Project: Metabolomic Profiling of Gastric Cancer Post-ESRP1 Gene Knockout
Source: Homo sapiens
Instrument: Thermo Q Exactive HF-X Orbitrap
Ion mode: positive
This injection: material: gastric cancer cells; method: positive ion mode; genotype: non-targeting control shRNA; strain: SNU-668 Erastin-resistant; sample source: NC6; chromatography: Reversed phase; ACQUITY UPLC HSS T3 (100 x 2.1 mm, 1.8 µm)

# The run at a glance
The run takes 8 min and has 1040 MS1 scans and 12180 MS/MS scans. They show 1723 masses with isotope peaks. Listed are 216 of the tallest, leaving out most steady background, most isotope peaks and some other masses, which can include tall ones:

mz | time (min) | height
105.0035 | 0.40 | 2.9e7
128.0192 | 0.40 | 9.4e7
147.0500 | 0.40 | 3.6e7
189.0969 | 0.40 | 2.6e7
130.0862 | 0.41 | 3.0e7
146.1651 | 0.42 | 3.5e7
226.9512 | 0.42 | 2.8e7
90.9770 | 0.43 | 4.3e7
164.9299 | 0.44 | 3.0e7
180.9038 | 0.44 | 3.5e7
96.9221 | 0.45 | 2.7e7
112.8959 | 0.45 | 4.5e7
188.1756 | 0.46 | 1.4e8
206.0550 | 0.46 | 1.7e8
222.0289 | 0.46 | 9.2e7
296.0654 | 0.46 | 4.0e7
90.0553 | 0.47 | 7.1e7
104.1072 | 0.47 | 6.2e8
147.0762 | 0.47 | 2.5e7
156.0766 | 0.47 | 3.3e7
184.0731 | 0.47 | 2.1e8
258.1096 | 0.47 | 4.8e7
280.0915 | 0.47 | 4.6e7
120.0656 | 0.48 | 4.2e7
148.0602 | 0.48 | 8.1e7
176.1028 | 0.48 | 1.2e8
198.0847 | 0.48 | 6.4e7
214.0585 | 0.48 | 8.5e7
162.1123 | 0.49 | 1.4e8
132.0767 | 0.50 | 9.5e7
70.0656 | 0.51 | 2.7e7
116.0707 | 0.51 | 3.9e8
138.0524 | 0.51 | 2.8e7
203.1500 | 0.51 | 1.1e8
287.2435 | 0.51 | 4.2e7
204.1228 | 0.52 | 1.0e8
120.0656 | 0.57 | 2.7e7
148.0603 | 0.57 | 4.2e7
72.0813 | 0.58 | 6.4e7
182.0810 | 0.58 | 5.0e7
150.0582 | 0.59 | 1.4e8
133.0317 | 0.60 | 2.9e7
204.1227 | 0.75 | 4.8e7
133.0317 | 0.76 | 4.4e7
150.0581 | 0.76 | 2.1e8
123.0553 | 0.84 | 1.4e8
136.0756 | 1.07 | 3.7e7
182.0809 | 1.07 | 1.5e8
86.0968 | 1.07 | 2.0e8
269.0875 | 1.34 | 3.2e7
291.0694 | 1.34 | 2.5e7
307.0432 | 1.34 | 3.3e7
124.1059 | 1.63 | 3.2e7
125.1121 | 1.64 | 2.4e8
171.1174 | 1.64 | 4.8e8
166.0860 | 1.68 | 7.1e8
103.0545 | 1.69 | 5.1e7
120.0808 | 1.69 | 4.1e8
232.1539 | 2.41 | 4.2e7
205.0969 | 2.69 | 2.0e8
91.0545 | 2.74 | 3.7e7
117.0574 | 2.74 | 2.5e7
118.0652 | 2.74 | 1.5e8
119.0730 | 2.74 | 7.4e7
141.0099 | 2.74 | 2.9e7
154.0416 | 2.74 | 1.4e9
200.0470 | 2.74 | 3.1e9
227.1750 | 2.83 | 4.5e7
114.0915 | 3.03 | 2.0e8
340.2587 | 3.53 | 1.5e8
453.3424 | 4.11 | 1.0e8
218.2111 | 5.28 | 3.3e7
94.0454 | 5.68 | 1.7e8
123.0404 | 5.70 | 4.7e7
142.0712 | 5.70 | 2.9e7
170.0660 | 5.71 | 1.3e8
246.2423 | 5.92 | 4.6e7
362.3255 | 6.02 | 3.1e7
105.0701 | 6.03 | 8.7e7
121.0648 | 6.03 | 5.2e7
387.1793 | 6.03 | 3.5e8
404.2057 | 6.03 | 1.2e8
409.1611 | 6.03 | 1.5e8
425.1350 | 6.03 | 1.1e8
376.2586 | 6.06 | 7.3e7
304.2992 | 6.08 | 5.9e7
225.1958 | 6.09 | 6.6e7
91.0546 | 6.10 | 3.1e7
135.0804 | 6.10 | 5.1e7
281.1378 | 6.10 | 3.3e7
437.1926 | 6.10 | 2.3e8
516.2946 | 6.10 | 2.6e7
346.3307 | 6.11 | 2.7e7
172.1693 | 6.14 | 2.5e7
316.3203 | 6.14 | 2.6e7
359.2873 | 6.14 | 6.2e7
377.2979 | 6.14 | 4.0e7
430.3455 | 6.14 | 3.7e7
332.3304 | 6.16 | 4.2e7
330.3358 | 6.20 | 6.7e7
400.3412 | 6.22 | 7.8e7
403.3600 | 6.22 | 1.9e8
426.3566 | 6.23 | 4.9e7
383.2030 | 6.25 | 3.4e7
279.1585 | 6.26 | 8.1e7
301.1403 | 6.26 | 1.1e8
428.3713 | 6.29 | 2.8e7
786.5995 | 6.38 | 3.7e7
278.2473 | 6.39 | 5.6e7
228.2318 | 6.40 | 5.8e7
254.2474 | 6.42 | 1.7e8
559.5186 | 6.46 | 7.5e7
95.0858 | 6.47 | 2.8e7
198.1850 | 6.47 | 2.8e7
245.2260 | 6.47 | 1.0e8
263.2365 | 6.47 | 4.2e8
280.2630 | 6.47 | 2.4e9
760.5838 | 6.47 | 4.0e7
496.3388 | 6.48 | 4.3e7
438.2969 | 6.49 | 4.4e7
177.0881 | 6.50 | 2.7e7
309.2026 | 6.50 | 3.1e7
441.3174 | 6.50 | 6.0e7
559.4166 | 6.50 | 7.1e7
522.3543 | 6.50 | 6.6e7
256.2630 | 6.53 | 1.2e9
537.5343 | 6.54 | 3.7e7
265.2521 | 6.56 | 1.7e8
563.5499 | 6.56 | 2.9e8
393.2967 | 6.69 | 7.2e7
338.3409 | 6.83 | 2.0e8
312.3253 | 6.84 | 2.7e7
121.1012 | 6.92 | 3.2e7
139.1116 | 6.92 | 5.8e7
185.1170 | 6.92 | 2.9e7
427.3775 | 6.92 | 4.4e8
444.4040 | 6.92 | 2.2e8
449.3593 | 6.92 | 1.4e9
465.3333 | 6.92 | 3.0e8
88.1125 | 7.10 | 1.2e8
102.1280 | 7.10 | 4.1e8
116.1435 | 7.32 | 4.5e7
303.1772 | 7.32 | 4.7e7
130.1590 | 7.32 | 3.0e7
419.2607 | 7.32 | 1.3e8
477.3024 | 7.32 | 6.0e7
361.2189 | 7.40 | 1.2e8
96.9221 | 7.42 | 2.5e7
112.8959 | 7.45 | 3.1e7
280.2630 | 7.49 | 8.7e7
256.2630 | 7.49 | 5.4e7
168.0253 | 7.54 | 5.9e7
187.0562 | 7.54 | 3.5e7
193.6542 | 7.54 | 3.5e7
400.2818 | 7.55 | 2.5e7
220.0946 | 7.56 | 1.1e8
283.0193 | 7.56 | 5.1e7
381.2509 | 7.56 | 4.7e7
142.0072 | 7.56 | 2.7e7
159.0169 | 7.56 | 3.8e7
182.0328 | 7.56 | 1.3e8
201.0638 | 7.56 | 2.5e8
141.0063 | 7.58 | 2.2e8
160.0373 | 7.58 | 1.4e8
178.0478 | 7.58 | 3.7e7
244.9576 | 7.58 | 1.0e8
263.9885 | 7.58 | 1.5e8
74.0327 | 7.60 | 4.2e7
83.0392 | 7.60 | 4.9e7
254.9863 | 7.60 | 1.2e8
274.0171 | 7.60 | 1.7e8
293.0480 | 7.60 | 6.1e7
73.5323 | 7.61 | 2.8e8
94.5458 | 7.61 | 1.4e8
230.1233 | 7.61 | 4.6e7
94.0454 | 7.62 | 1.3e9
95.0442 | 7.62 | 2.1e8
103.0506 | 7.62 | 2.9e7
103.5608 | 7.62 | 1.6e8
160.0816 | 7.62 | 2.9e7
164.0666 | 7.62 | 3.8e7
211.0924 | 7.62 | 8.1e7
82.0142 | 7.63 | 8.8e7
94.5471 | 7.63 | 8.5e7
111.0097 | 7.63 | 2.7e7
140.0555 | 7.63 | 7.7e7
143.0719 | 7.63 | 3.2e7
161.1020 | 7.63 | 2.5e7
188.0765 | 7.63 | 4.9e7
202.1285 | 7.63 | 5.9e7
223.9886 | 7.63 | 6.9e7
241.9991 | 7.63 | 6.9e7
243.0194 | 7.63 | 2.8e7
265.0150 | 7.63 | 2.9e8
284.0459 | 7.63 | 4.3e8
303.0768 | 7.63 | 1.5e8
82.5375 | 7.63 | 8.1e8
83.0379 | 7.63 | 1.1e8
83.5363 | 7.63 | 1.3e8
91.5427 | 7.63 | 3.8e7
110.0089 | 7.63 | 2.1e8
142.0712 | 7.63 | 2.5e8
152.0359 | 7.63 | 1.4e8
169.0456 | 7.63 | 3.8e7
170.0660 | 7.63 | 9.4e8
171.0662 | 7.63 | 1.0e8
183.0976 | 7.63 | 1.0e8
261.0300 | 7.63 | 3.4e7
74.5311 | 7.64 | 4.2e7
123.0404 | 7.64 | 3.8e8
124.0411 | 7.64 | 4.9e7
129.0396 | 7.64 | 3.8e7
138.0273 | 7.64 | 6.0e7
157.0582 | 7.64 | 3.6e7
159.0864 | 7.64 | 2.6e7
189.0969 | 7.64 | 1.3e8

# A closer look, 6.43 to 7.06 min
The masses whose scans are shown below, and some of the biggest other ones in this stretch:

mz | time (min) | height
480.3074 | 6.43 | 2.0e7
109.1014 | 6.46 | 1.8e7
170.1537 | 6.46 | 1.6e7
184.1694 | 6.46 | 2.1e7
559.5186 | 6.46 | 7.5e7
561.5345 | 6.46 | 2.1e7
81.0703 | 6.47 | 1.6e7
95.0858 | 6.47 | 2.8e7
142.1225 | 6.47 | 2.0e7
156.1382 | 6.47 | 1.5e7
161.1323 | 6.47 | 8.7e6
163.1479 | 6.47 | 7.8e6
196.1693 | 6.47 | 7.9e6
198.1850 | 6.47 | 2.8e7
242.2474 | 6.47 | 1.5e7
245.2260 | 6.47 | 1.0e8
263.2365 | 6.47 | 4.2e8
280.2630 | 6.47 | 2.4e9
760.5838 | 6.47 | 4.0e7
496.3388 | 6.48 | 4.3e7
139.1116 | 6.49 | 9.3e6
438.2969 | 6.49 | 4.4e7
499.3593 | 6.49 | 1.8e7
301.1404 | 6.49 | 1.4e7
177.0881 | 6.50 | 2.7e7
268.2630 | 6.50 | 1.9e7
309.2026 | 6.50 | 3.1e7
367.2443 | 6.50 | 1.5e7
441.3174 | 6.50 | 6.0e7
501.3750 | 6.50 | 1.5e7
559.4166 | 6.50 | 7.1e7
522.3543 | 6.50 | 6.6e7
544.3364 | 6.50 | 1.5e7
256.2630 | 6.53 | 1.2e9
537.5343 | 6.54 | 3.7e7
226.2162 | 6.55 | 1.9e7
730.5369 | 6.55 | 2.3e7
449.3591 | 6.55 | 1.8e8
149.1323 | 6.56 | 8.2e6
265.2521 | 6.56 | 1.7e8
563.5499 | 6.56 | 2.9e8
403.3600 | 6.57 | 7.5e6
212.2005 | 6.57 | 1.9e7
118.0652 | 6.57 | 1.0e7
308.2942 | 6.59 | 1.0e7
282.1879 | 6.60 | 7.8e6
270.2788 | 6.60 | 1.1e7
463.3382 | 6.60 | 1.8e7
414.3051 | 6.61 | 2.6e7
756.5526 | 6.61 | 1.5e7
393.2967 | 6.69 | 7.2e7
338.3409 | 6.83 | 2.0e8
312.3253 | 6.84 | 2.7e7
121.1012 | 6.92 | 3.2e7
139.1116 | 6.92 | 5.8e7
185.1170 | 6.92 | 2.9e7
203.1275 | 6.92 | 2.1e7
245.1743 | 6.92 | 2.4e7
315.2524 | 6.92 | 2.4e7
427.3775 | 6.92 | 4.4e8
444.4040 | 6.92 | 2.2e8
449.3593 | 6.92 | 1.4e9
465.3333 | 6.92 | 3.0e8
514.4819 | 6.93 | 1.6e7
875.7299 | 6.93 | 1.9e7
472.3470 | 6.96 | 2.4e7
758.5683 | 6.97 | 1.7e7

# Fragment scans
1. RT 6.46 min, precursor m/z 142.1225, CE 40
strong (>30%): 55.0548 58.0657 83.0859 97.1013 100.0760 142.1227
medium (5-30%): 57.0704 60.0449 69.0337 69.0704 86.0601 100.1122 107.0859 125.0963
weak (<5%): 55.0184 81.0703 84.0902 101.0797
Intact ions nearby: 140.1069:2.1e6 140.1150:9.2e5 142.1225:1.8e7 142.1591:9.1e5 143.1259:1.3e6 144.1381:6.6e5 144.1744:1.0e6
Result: Composition C8H16NO+; not identified further. Confidence 0.99.
Peak assignments: 55.0184: C3H3O+ (loss of C5H13N); 55.0548: C4H7+ (loss of C4H9NO); 57.0704: C4H9+ (loss of C4H7NO); 58.0657: C3H8N+ (loss of C5H8O); 60.0449: C2H6NO+ (loss of C6H10); 69.0337: C4H5O+ (loss of C4H11N); 69.0704: C5H9+ (loss of C3H7NO); 83.0859: C6H11+ (loss of C2H5NO); 86.0601: C4H8NO+ (loss of C4H8); 97.1013: C7H13+ (loss of CH3NO); 100.0760: C5H10NO+ (loss of C3H6); 100.1122: C6H14N+ (loss of C2H2O); 107.0859: C8H11+ (loss of H2O + NH3); 125.0963: C8H13O+ (loss of NH3); 142.1227: C8H16NO+ precursor

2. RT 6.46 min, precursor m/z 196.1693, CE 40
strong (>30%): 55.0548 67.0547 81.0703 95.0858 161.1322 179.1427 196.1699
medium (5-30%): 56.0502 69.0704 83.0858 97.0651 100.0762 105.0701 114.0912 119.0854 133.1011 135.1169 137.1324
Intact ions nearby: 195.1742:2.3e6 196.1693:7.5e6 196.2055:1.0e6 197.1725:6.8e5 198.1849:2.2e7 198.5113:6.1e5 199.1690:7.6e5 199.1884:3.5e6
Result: Composition C12H22NO+; not identified further. Confidence 0.98.
Peak assignments: 55.0548: C4H7+; 56.0502: C3H6N+; 67.0547: C5H7+; 69.0704: C5H9+; 81.0703: C6H9+; 83.0858: C6H11+; 95.0858: C7H11+; 97.0651: C6H9O+ (loss of C6H13N); 100.0762: C5H10NO+ (loss of C7H12); 105.0701: C8H9+; 114.0912: C6H12NO+ (loss of C6H10); 119.0854: C9H11+; 133.1011: C10H13+; 135.1169: C10H15+ (loss of C2H7NO); 137.1324: C10H17+ (loss of C2H5NO); 161.1322: C12H17+ (loss of H2O + NH3); 179.1427: C12H19O+ (loss of NH3); 196.1699: C12H22NO+ precursor

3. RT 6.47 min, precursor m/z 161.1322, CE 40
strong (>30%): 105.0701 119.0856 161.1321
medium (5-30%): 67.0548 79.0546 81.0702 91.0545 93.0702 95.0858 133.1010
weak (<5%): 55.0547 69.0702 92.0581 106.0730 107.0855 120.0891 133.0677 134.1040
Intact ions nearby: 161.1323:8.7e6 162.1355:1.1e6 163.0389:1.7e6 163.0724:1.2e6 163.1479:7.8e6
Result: Appears at about the same time as scan 2, whose fragments include this mass, so it may be a piece broken off in the ion source. From this scan alone: Composition C12H17+; not identified further. Confidence 0.99.
Peak assignments: 55.0547: C4H7+; 67.0548: C5H7+ (loss of C7H10); 69.0702: C5H9+ (loss of C7H8); 79.0546: C6H7+ (loss of C6H10); 81.0702: C6H9+ (loss of C6H8); 91.0545: C7H7+ (loss of C5H10); 93.0702: C7H9+ (loss of C5H8); 95.0858: C7H11+ (loss of C5H6); 105.0701: C8H9+ (loss of C4H8); 107.0855: C8H11+ (loss of C4H6); 119.0856: C9H11+ (loss of C3H6); 133.1010: C10H13+ (loss of C2H4); 161.1321: C12H17+ precursor

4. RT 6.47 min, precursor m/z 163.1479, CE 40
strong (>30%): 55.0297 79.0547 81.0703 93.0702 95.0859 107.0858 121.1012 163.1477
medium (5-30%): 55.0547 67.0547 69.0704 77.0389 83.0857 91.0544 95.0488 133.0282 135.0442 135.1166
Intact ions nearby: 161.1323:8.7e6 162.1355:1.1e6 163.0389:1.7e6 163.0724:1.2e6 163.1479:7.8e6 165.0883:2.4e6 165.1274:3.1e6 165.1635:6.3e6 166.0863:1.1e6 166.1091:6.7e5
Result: Composition C12H19+; not identified further. Confidence 1.00.
Peak assignments: 55.0547: C4H7+; 67.0547: C5H7+ (loss of C7H12); 69.0704: C5H9+ (loss of C7H10); 77.0389: C6H5+ (loss of C6H14); 79.0547: C6H7+ (loss of C6H12); 81.0703: C6H9+ (loss of C6H10); 83.0857: C6H11+ (loss of C6H8); 91.0544: C7H7+ (loss of C5H12); 93.0702: C7H9+ (loss of C5H10); 95.0859: C7H11+ (loss of C5H8); 107.0858: C8H11+ (loss of C4H8); 121.1012: C9H13+ (loss of C3H6); 135.1166: C10H15+ (loss of C2H4); 163.1477: C12H19+ precursor

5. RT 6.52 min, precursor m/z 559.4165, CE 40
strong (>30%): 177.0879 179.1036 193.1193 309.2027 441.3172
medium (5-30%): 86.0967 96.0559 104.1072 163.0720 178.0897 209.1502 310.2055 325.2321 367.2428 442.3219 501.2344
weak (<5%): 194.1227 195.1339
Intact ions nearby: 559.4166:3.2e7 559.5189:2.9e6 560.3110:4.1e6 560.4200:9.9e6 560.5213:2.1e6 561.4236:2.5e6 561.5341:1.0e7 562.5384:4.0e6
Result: Small ions: 104.1072 C5H14NO+, 96.0559 C4H6N3+, 86.0967 C5H12N+. Often a marker: 104.1072 (choline); isomers are possible. No formula scored well. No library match.

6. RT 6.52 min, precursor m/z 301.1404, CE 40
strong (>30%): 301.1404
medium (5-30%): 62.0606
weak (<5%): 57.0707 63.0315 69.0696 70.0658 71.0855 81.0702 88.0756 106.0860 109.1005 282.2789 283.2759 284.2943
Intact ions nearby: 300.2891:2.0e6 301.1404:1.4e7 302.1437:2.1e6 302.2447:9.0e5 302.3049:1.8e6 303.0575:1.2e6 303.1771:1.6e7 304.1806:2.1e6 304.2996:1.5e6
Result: Small ions: 106.0860 C4H12NO2+, 88.0756 C4H10NO+, 81.0702 C6H9+, 71.0855 C5H11+, 70.0658 C4H8N+, 69.0696 C5H9+, 62.0606 C2H8NO+. Often a marker: 70.0658 (proline immonium); isomers are possible. No formula scored well. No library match.

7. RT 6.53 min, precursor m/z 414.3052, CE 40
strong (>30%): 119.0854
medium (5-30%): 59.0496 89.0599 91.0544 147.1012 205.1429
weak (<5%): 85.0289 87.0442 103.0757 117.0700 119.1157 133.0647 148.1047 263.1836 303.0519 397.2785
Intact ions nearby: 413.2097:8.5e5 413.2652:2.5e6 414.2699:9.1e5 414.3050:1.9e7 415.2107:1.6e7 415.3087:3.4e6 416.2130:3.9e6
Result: Ion C19H44NO8+, likely [M+NH4]+ of C19H40O8; structure open. Confidence 0.76.
Peak assignments: 59.0496: C3H7O+; 89.0599: C4H9O2+; 91.0544: C7H7+; 119.0854: C9H11+; 147.1012: C7H15O3+; 205.1429: C10H21O4+; 397.2785: C19H41O8+ (loss of NH3)

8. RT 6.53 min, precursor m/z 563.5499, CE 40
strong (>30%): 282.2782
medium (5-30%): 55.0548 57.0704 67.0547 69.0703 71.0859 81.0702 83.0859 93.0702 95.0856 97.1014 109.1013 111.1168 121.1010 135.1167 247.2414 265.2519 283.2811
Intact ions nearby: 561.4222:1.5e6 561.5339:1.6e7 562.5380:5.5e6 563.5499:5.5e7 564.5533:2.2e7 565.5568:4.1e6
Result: Composition C36H71N2O2+; not identified further. Confidence 0.94.
Peak assignments: 55.0548: C4H7+; 57.0704: C4H9+; 67.0547: C5H7+; 69.0703: C5H9+; 71.0859: C5H11+; 81.0702: C6H9+; 83.0859: C6H11+; 93.0702: C7H9+; 95.0856: C7H11+; 97.1014: C7H13+; 109.1013: C8H13+; 111.1168: C8H15+; 121.1010: C9H13+; 135.1167: C10H15+; 247.2414: C18H31+; 265.2519: C18H33O+

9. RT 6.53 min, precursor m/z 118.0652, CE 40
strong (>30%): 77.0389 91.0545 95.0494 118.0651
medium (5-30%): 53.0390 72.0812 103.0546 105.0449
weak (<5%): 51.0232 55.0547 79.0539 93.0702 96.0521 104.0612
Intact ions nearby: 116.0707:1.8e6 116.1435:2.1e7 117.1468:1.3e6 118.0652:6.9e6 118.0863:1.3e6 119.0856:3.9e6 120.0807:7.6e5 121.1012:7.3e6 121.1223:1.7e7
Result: Best ion formula, uncertain: C8H8N+. Possibly formed in the source. Confidence 0.64.
Peak assignments: 51.0232: C4H3+ (loss of C4H5N); 53.0390: C4H5+ (loss of C4H3N); 77.0389: C6H5+ (loss of C2H3N); 79.0539: C6H7+ (loss of C2HN); 91.0545: C7H7+ (loss of HCN); 118.0651: C8H8N+ precursor

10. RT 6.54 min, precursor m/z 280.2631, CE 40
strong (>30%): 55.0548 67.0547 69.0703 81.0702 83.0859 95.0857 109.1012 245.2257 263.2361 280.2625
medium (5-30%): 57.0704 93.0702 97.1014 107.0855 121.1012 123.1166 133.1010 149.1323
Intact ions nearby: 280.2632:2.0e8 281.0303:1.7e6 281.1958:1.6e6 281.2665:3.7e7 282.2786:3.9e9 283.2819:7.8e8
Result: Composition C18H34NO+; not identified further. Possibly formed in the source. Confidence 1.00.
Peak assignments: 55.0548: C4H7+; 57.0704: C4H9+; 67.0547: C5H7+; 69.0703: C5H9+; 81.0702: C6H9+; 83.0859: C6H11+; 93.0702: C7H9+; 95.0857: C7H11+; 97.1014: C7H13+; 107.0855: C8H11+; 109.1012: C8H13+; 121.1012: C9H13+; 123.1166: C9H15+; 133.1010: C10H13+; 149.1323: C11H17+; 245.2257: C18H29+ (loss of H2O + NH3); 280.2625: C18H34NO+ precursor

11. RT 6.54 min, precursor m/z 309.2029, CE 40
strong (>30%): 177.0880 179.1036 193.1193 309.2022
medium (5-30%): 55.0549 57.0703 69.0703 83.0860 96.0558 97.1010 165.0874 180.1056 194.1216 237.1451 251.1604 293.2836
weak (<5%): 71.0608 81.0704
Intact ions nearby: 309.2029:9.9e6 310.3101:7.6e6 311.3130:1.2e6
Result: Best ion formula, uncertain: C16H30NaO4+. The call may need more than this one scan. Confidence 0.82.
Peak assignments: 55.0549: C4H7+; 57.0703: C4H9+; 69.0703: C5H9+; 81.0704: C6H9+; 83.0860: C6H11+; 97.1010: C7H13+; 177.0880: C9H14NaO2+; 179.1036: C9H16NaO2+; 193.1193: C10H18NaO2+; 309.2022: C16H30NaO4+ precursor

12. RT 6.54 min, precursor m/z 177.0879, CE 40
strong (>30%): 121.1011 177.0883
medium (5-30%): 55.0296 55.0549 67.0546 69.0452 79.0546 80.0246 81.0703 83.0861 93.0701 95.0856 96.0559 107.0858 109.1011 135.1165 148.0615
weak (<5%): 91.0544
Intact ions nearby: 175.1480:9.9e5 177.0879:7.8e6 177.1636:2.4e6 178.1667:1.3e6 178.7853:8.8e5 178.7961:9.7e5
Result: Comes out with scan 11, which has this ion among its fragments, so it may be a piece formed before the scan. Without that clue: Ion C7H9N6+, likely [M+H]+ of C7H8N6; structure open.

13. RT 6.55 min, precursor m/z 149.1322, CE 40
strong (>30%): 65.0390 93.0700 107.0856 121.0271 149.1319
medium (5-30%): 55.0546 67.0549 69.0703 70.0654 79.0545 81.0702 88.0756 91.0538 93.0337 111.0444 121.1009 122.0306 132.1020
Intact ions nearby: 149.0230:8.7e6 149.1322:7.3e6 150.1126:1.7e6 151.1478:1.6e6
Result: Composition C11H17+; not identified further. Possibly formed in the source. Confidence 1.00. The spectrum may be mixed.
Peak assignments: 55.0546: C4H7+ (loss of C7H10); 65.0390: C5H5+ (loss of C6H12); 67.0549: C5H7+ (loss of C6H10); 69.0703: C5H9+ (loss of C6H8); 79.0545: C6H7+ (loss of C5H10); 81.0702: C6H9+ (loss of C5H8); 91.0538: C7H7+ (loss of C4H10); 93.0700: C7H9+ (loss of C4H8); 107.0856: C8H11+ (loss of C3H6); 121.1009: C9H13+ (loss of C2H4); 149.1319: C11H17+ precursor

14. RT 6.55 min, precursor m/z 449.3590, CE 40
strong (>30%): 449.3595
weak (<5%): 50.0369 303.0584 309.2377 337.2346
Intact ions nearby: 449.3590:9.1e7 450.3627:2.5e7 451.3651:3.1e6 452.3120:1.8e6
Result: Best ion formula, uncertain: C26H50NaO4+.

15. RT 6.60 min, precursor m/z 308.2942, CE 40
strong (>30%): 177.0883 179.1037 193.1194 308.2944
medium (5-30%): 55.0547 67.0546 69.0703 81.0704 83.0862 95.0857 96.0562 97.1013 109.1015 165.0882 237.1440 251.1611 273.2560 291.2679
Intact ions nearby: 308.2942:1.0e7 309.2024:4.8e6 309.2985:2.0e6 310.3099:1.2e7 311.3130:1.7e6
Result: Best ion formula, uncertain: C20H38NO+. Much of the strong signal is not assigned to this ion.

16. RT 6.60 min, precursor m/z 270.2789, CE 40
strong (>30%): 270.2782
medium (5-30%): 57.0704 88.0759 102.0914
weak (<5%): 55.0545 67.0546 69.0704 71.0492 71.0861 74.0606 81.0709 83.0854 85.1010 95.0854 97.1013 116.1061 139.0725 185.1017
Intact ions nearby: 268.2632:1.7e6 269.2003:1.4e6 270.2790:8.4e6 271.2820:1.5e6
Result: Tentatively Heptadecanamide, CCCCCCCCCCCCCCCCC(N)=O or a related isomer (C17H35NO, [M+H]+). Confidence 0.57. Class: Fatty Acyls.
Peak assignments: 55.0545: C4H7+; 57.0704: C4H9+; 67.0546: C5H7+; 69.0704: C5H9+; 71.0492: C4H7O+; 71.0861: C5H11+; 74.0606: C3H8NO+; 81.0709: C6H9+; 83.0854: C6H11+; 85.1010: C6H13+; 88.0759: C4H10NO+; 95.0854: C7H11+; 97.1013: C7H13+; 102.0914: C5H12NO+; 116.1061: C6H14NO+; 270.2782: C17H36NO+ precursor

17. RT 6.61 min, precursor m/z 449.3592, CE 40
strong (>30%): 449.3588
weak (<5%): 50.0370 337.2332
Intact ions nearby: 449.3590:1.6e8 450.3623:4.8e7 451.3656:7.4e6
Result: Best ion formula, uncertain: C26H50NaO4+. This scan alone may not settle the call.

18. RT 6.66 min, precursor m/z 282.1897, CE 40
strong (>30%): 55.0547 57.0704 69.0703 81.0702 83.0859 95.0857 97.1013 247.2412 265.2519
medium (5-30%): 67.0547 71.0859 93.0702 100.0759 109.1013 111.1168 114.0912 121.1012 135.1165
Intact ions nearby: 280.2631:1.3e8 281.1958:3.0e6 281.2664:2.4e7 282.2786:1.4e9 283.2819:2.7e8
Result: Small ions: 135.1165 C10H15+, 121.1012 C9H13+, 114.0912 C6H12NO+, 111.1168 C8H15+, 109.1013 C8H13+, 100.0759 C5H10NO+, 97.1013 C7H13+, 95.0857 C7H11+, 93.0702 C7H9+, 83.0859 C6H11+, 81.0702 C6H9+, 71.0859 C5H11+, 69.0703 C5H9+, 67.0547 C5H7+, 57.0704 C4H9+, 55.0547 C4H7+. Tentative formulas, best first: C12H28NO6+, score 0.34. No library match. The spectrum may be mixed.

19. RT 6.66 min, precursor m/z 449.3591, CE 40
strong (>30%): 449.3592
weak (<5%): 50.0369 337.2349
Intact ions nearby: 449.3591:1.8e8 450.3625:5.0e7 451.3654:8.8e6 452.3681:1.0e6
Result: Ion C26H50NaO4+, likely [M+Na]+ of C26H50O4; structure open. Confidence 0.78.
Structure candidates for C26H50O4 [M+Na]+, most likely first: bis (2ethylhexyl) sebacate, CCCCC(CC)COC(=O)CCCCCCCCC(=O)OCC(CC)CCCC: 0.16; Dioctyl sebacate, CCCCCCCCOC(=O)CCCCCCCCC(=O)OCCCCCCCC: 0.12; bis(6-methylheptyl) decanedioate, CC(C)CCCCCOC(=O)CCCCCCCCC(=O)OCCCCCC(C)C: 0.07; not listed: 0.65
Peak assignments: 337.2349: C18H34NaO4+; 449.3592: C26H50NaO4+ precursor

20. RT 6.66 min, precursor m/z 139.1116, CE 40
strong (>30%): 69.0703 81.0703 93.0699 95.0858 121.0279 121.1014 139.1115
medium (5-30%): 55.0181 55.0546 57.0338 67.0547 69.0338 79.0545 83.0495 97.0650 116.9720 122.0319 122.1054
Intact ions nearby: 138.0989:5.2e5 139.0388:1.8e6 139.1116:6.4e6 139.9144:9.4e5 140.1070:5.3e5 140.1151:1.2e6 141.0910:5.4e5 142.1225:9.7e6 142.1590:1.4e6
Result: Composition C9H15O+; not identified further. Possibly formed in the source. Confidence 1.00.
Peak assignments: 55.0181: C3H3O+ (loss of C6H12); 55.0546: C4H7+ (loss of C5H8O); 57.0338: C3H5O+ (loss of C6H10); 67.0547: C5H7+ (loss of C4H8O); 69.0338: C4H5O+ (loss of C5H10); 69.0703: C5H9+ (loss of C4H6O); 79.0545: C6H7+ (loss of C3H8O); 81.0703: C6H9+ (loss of C3H6O); 83.0495: C5H7O+ (loss of C4H8); 93.0699: C7H9+ (loss of C2H6O); 95.0858: C7H11+ (loss of C2H4O); 97.0650: C6H9O+ (loss of C3H6); 121.1014: C9H13+ (loss of H2O); 139.1115: C9H15O+ precursor

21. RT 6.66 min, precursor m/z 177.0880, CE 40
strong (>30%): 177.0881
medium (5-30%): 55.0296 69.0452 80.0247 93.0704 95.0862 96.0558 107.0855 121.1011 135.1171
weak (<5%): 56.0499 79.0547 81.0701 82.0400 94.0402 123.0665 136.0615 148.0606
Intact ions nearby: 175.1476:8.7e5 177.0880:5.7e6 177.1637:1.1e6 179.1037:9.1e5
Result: Elutes with scan 11, whose fragments include this mass, so it may be a piece broken off in the ion source. Without that clue: Ion C7H9N6+, likely [M+H]+ of C7H8N6; structure open. Confidence 0.79.
Peak assignments: 55.0296: C2H3N2+; 56.0499: C3H6N+; 69.0452: C3H5N2+; 80.0247: C3H2N3+ (loss of C4H7N3); 82.0400: C3H4N3+ (loss of C4H5N3); 94.0402: C4H4N3+ (loss of C3H5N3); 96.0558: C4H6N3+ (loss of C3H3N3); 123.0665: C5H7N4+ (loss of C2H2N2); 136.0615: C5H6N5+ (loss of C2H3N); 177.0881: C7H9N6+ precursor

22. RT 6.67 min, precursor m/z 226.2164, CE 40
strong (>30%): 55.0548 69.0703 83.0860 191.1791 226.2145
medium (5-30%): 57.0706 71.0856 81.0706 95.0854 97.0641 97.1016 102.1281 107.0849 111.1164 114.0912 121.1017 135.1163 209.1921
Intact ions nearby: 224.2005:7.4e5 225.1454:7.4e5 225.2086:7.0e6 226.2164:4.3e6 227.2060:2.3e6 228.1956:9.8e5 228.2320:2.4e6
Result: Mass differences fit H2O + NH3 to 191.1791. Tentative formulas, best first: C14H28NO+, score 0.83. If C14H28NO+: peaks explained: 191.1791 C14H23+, 121.1017 C9H13+, 114.0912 C6H12NO+, 111.1164 C8H15+, 107.0849 C8H11+, 102.1281 C6H16N+, 97.1016 C7H13+, 97.0641 C6H9O+, 95.0854 C7H11+, 83.0860 C6H11+, 81.0706 C6H9+, 71.0856 C5H11+, 69.0703 C5H9+, 57.0706 C4H9+, 55.0548 C4H7+. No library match.

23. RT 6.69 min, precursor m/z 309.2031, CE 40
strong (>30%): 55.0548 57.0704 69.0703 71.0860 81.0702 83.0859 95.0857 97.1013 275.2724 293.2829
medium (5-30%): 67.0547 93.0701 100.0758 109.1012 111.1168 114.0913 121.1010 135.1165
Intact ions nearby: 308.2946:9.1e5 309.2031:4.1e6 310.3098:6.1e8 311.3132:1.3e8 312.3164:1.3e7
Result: Small ions: 114.0913 C6H12NO+, 111.1168 C8H15+, 109.1012 C8H13+, 100.0758 C5H10NO+, 97.1013 C7H13+, 95.0857 C7H11+, 93.0701 C7H9+, 83.0859 C6H11+, 81.0702 C6H9+, 71.0860 C5H11+, 69.0703 C5H9+, 67.0547 C5H7+, 57.0704 C4H9+, 55.0548 C4H7+. No formula scored well. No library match.

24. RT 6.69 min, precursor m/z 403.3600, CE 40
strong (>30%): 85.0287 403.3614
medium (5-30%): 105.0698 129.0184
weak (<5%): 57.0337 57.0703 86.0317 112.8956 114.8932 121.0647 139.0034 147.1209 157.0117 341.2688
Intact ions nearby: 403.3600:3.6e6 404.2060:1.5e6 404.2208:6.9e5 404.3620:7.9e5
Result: Small ions: 129.0184 C5H5O4+, 105.0698 C8H9+, 85.0287 C4H5O2+. Tentative formulas, best first: C24H51O2S+, score 0.11. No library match.

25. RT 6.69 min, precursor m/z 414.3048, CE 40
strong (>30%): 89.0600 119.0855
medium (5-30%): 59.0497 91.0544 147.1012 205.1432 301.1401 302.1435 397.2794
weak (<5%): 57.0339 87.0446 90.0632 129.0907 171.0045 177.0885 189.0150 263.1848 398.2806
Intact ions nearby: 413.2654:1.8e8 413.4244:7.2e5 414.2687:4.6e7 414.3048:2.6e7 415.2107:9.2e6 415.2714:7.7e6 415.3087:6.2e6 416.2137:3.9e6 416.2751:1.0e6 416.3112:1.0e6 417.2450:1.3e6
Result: Ion C19H44NO8+, likely [M+NH4]+ of C19H40O8; structure open. Confidence 0.76. The spectrum may be mixed.
Peak assignments: 59.0497: C3H7O+; 87.0446: C4H7O2+; 89.0600: C4H9O2+; 91.0544: C7H7+; 119.0855: C9H11+; 147.1012: C7H15O3+; 205.1432: C10H21O4+; 397.2794: C19H41O8+ (loss of NH3)

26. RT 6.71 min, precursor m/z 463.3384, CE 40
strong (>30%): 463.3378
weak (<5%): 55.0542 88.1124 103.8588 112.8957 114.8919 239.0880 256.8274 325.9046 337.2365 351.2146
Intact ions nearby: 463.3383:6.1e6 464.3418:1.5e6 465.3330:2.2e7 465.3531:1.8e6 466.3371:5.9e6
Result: Best ion formula, uncertain: C26H48NaO5+. This ion alone may not settle the call.

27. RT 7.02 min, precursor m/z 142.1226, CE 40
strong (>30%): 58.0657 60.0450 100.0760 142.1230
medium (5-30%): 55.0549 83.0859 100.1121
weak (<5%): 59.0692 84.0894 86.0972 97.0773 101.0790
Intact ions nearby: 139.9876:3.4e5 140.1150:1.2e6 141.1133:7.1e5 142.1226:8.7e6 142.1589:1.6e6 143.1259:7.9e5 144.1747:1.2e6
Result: Composition C8H16NO+; not identified further. Confidence 0.99.
Structure candidates for C8H15NO [M+H]+, most likely first: 4,4,6-trimethyl-2-methylidene-1,3-oxazinane, C=C1NC(C)(C)CC(C)O1: 0.17; N-hex-5-en-3-ylacetamide, C=CCC(CC)NC(C)=O: 0.05; N-(2-methylpent-4-en-2-yl)acetamide, C=CCC(C)(C)NC(C)=O: 0.03; not listed: 0.75
Peak assignments: 55.0549: C4H7+ (loss of C4H9NO); 58.0657: C3H8N+ (loss of C5H8O); 60.0450: C2H6NO+ (loss of C6H10); 83.0859: C6H11+ (loss of C2H5NO); 100.0760: C5H10NO+ (loss of C3H6); 100.1121: C6H14N+ (loss of C2H2O); 142.1230: C8H16NO+ precursor

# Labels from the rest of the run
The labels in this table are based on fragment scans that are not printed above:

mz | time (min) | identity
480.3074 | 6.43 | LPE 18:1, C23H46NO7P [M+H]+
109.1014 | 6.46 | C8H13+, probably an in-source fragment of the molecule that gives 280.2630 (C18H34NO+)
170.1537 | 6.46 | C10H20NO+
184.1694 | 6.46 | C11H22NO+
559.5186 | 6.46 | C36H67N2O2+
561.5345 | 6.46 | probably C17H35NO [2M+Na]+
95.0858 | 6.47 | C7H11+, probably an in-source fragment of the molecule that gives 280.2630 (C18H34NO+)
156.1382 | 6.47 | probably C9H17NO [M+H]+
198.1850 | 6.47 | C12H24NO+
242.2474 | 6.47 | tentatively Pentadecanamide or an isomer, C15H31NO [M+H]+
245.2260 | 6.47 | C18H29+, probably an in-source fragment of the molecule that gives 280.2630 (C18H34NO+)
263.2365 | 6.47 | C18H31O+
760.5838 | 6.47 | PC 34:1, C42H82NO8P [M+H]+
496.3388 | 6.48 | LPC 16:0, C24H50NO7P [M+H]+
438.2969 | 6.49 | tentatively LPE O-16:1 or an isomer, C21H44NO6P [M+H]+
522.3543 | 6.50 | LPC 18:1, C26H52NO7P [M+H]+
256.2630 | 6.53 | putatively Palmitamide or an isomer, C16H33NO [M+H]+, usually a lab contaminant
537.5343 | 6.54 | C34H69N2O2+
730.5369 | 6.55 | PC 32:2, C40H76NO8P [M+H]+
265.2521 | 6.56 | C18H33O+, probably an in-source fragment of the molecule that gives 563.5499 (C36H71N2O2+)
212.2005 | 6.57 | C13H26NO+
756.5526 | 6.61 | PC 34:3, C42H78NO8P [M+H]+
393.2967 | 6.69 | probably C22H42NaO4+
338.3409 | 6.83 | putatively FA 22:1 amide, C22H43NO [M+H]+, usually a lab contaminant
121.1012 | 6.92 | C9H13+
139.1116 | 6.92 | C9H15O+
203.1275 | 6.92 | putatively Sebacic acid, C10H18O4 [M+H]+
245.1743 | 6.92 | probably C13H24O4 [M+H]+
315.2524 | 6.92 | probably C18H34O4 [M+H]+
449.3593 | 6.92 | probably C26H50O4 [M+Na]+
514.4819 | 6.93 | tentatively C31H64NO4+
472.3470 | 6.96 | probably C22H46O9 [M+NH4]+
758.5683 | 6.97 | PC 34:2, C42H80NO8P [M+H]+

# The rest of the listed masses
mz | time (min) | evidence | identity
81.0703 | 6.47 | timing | probably an in-source fragment of the molecule that gives 280.2630 (C18H34NO+)
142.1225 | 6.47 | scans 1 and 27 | C8H16NO+
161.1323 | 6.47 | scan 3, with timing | C12H17+, probably an in-source fragment of the molecule that gives 196.1693 (C12H22NO+)
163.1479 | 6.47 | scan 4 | C12H19+
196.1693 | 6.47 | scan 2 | C12H22NO+
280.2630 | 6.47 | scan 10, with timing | probably [M+NH4]+ of the molecule that gives 263.2365 (C18H30O)
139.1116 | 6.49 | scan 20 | C9H15O+
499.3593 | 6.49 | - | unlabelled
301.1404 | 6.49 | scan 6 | unlabelled
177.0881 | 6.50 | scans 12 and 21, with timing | C7H9N6+, probably an in-source fragment of the molecule that gives 309.2026 (tentatively C16H30NaO4+)
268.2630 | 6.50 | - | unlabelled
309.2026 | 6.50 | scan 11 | tentatively C16H30NaO4+
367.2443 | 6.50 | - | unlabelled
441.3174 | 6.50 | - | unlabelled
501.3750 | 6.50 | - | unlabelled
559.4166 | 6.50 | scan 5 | unlabelled
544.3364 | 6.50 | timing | probably [M+Na]+ of the molecule that gives 522.3543 (LPC 18:1)
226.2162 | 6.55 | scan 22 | unlabelled
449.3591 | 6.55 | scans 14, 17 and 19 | probably C26H50O4 [M+Na]+
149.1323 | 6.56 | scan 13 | C11H17+ (the spectrum may be mixed)
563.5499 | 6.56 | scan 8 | C36H71N2O2+
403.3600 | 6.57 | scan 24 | unlabelled
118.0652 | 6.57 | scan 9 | tentatively C8H8N+
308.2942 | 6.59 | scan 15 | tentatively C20H38NO+ (the spectrum may be mixed)
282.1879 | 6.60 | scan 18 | unlabelled
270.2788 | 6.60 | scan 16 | tentatively Heptadecanamide or an isomer, C17H35NO [M+H]+, usually a lab contaminant
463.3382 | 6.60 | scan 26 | tentatively C26H48NaO5+
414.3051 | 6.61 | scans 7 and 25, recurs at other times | probably C19H40O8 [M+NH4]+ (perhaps background, or a peak's tail)
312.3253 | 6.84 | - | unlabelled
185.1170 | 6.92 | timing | probably [M+H-H2O]+ of the molecule that gives 203.1275 (putatively Sebacic acid)
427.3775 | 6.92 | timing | probably [M+H]+ of the molecule that gives 449.3593 (C26H50O4)
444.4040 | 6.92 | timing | probably [M+NH4]+ of the molecule that gives 449.3593 (C26H50O4)
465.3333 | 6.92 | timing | probably [M+K]+ of the molecule that gives 449.3593 (C26H50O4)
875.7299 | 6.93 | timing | probably [2M+Na]+ of the molecule that gives 449.3593 (C26H50O4)

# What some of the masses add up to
- At 6.47 min, 2 masses probably come from one molecule, C18H30O: 263.2365 [M+H]+ and 280.2630 [M+NH4]+.
- At 6.50 min, 2 masses probably come from one molecule, LPC 18:1 (C26H52NO7P): 522.3543 [M+H]+ and 544.3364 [M+Na]+.
- At 6.92 min, 2 masses probably come from one molecule, putatively Sebacic acid (C10H18O4): 203.1275 [M+H]+ and 185.1170 [M+H-H2O]+.
- At 6.92 min, 5 masses probably come from one molecule, C26H50O4: 449.3593 [M+Na]+, 427.3775 [M+H]+, 444.4040 [M+NH4]+, 465.3333 [M+K]+ and 875.7299 [2M+Na]+.